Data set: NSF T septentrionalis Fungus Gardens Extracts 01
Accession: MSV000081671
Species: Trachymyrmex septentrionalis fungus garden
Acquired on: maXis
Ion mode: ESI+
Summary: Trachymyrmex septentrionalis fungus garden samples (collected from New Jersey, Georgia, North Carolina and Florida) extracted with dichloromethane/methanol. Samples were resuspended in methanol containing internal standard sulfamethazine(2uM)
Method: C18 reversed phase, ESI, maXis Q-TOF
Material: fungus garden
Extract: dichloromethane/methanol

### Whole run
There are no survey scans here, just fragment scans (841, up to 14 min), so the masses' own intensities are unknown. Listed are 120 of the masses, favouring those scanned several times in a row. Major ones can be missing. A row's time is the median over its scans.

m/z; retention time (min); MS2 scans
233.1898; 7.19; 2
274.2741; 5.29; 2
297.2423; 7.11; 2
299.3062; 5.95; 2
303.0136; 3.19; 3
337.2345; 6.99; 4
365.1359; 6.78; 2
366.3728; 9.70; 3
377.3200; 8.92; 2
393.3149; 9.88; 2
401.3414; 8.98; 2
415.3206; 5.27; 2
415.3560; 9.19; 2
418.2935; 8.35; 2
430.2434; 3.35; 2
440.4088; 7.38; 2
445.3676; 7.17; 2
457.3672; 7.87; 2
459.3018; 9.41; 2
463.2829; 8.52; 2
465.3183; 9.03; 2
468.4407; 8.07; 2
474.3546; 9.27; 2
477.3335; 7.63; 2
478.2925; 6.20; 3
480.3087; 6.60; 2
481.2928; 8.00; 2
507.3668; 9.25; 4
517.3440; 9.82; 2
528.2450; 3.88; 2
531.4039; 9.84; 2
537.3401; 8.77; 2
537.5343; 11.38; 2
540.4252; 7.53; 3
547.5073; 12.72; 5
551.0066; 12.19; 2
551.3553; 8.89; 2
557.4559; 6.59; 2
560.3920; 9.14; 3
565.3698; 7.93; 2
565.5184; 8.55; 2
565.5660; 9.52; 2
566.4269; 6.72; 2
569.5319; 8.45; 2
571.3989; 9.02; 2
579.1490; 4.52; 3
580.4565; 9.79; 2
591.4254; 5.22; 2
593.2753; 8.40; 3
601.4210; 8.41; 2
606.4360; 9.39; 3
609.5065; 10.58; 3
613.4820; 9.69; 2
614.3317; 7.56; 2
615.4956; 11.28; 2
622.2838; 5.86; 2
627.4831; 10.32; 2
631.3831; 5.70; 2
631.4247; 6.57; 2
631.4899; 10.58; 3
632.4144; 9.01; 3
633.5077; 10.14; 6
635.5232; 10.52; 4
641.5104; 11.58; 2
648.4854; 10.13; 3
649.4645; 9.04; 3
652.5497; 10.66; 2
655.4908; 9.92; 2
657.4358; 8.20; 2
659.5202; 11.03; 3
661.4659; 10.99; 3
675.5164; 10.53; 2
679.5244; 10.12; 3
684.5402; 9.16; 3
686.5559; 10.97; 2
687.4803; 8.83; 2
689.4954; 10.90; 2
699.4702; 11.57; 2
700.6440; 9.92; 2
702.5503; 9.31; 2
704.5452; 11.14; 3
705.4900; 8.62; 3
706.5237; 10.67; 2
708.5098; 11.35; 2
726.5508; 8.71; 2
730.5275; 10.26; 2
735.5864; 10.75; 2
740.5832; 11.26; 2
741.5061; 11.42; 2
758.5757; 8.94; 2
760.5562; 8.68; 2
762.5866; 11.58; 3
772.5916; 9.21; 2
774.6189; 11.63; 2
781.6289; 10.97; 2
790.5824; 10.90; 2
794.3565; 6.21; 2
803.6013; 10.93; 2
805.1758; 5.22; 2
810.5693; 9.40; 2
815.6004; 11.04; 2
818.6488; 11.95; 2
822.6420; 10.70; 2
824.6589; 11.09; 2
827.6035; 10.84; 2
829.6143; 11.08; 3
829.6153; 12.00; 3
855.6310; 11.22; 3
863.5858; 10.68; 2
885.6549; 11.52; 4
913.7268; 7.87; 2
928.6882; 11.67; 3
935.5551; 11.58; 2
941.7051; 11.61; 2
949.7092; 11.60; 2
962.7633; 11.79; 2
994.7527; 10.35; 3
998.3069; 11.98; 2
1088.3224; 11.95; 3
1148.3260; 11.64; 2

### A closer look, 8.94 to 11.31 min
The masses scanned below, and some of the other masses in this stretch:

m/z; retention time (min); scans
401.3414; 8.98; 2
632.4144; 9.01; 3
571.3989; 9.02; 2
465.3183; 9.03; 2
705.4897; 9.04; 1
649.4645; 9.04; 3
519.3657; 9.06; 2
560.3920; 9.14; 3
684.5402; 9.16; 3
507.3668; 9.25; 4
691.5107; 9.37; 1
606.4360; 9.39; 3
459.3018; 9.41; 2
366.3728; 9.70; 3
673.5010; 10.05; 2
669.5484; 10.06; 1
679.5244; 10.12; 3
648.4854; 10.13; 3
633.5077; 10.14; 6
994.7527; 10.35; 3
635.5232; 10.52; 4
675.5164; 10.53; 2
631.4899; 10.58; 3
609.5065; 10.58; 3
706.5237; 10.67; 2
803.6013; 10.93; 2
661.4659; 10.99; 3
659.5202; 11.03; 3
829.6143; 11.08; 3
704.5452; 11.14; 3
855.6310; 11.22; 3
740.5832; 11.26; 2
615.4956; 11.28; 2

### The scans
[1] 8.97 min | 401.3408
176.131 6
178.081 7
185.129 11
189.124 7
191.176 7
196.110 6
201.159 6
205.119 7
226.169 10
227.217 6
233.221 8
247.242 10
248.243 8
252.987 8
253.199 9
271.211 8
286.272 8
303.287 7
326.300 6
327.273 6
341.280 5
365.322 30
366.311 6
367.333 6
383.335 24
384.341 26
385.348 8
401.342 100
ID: Ion C27H45O2+, likely [M+H]+ of C27H44O2; structure open.

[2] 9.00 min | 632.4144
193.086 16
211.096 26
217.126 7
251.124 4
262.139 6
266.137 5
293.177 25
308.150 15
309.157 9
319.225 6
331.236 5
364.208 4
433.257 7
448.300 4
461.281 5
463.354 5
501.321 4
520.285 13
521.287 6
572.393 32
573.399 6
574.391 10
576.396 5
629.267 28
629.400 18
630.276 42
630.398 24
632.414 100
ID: Tentative composition C36H58NO8+. A better scan would help confirm this.

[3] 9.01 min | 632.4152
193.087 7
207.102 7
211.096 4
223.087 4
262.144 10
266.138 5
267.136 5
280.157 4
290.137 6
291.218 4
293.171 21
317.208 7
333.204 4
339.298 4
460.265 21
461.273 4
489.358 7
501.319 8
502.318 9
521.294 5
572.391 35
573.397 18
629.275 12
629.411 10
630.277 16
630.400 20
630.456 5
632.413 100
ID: Tentative composition C36H58NO8+. A better scan would help confirm this.

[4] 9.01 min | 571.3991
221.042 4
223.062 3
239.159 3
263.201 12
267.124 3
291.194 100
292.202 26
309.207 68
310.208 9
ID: Ion C35H55O6+, likely [M+H]+ of C35H54O6; structure open. Confidence 0.92.
Peak assignments: m/z 309.207 C18H29O4+; m/z 292.202 C18H28O3+•; m/z 291.194 C18H27O3+; m/z 263.201 C17H27O2+
Candidates for C35H54O6 [M+H]+, with the chance of each: CCCCCCCCCCCc1cc(O)cc(O)c1C(=O)OC(CCC)CCCCCCCc1cc(O)cc(O)c1 0.10; other 0.90

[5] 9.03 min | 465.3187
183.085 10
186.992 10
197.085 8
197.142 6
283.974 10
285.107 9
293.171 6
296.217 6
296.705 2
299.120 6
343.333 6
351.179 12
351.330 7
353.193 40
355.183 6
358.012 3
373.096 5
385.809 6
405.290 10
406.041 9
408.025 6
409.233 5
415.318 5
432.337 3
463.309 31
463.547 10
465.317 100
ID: Tentative composition C25H46NaO6+. A better scan would help confirm this.

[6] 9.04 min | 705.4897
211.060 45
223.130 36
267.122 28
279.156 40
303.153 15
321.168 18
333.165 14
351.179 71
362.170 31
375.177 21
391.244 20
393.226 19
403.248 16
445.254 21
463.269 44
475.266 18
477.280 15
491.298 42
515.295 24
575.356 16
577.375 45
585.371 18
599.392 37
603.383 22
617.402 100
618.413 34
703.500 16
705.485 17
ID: Unknown.

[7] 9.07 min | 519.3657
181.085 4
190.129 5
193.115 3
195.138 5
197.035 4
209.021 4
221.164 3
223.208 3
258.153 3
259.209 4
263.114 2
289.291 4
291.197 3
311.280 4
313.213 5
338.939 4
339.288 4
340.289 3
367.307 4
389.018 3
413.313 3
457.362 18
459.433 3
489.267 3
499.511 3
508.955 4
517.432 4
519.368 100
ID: Tentative composition C29H52NaO6+. This ion alone may not settle the call.

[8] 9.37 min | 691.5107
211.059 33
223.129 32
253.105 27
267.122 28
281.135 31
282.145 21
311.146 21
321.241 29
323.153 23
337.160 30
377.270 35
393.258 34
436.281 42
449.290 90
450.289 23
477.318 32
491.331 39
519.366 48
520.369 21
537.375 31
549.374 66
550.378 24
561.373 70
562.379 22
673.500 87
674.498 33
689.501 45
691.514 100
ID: Losses from the precursor: H2O to 673.500.

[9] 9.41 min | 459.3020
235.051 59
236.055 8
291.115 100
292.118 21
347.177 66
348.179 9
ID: Ion C28H44O3P+, likely [M+H]+ of C28H43O3P; structure open. Confidence 0.91.
Peak assignments: m/z 347.177 C20H28O3P+; m/z 291.115 C16H20O3P+; m/z 235.051 C12H12O3P+
Candidates for C28H43O3P [M+H]+, with the chance of each: bis(2,4-ditert-butylphenyl) hydrogen phosphite, CC(C)(C)c1ccc(OP(O)Oc2ccc(C(C)(C)C)cc2C(C)(C)C)c(C(C)(C)C)c1 0.49; bis(3,5-ditert-butylphenyl) hydrogen phosphite, CC(C)(C)c1cc(OP(O)Oc2cc(C(C)(C)C)cc(C(C)(C)C)c2)cc(C(C)(C)C)c1 0.03; bis(3,4-ditert-butylphenyl) hydrogen phosphite, CC(C)(C)c1ccc(OP(O)Oc2ccc(C(C)(C)C)c(C(C)(C)C)c2)cc1C(C)(C)C 0.03; other 0.45

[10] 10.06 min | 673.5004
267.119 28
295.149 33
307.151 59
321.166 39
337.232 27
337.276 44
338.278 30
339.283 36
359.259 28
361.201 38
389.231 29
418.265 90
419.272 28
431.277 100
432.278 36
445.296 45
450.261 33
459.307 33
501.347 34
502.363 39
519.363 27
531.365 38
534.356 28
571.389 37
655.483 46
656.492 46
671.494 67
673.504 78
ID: Tentative composition C39H70NaO7+. This ion alone may not settle the call.

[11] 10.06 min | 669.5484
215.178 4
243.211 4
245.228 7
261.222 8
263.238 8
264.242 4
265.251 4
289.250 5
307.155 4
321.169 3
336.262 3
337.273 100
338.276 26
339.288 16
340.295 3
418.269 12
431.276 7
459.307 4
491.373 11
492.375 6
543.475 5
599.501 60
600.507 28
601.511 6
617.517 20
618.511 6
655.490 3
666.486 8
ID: Tentative composition C39H74NO7+. The selected precursor is its M+1 isotope peak.

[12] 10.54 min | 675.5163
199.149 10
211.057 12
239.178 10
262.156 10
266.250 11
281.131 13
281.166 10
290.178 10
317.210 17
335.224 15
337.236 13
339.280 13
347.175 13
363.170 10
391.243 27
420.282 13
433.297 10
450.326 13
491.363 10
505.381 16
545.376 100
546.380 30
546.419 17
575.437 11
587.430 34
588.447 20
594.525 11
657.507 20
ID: Tentative composition C39H72NaO7+. This ion alone may not settle the call.

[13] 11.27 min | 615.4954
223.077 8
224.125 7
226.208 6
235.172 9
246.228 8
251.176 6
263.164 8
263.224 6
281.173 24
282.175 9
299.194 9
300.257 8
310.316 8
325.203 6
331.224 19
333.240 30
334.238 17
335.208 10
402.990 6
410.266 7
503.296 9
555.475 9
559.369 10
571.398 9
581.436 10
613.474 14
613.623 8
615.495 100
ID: Tentative composition C37H68NaO5+.

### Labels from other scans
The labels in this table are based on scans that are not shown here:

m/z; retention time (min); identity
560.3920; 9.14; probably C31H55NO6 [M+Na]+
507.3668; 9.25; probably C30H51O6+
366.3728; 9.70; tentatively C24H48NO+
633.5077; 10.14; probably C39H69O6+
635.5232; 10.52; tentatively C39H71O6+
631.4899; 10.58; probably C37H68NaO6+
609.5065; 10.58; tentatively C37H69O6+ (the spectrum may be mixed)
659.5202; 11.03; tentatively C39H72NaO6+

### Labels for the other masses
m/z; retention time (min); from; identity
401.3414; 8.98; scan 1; probably C27H44O2 [M+H]+
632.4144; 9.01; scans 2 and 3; tentatively C36H58NO8+
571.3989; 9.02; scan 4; probably C35H54O6 [M+H]+
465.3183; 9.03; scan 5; tentatively C25H46NaO6+
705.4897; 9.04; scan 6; no label
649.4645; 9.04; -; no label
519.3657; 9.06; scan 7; tentatively C29H52NaO6+
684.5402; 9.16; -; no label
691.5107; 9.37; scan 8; no label
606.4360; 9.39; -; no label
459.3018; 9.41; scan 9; probably C28H43O3P [M+H]+
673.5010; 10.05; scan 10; tentatively C39H70NaO7+
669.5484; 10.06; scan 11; perhaps an isotope peak of C39H74NO7+
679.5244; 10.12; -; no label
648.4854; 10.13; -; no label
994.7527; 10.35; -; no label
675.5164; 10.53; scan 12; tentatively C39H72NaO7+
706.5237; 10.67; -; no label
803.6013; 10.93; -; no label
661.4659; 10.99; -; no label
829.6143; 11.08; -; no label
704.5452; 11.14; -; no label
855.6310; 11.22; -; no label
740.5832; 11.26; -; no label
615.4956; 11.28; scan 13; tentatively C37H68NaO5+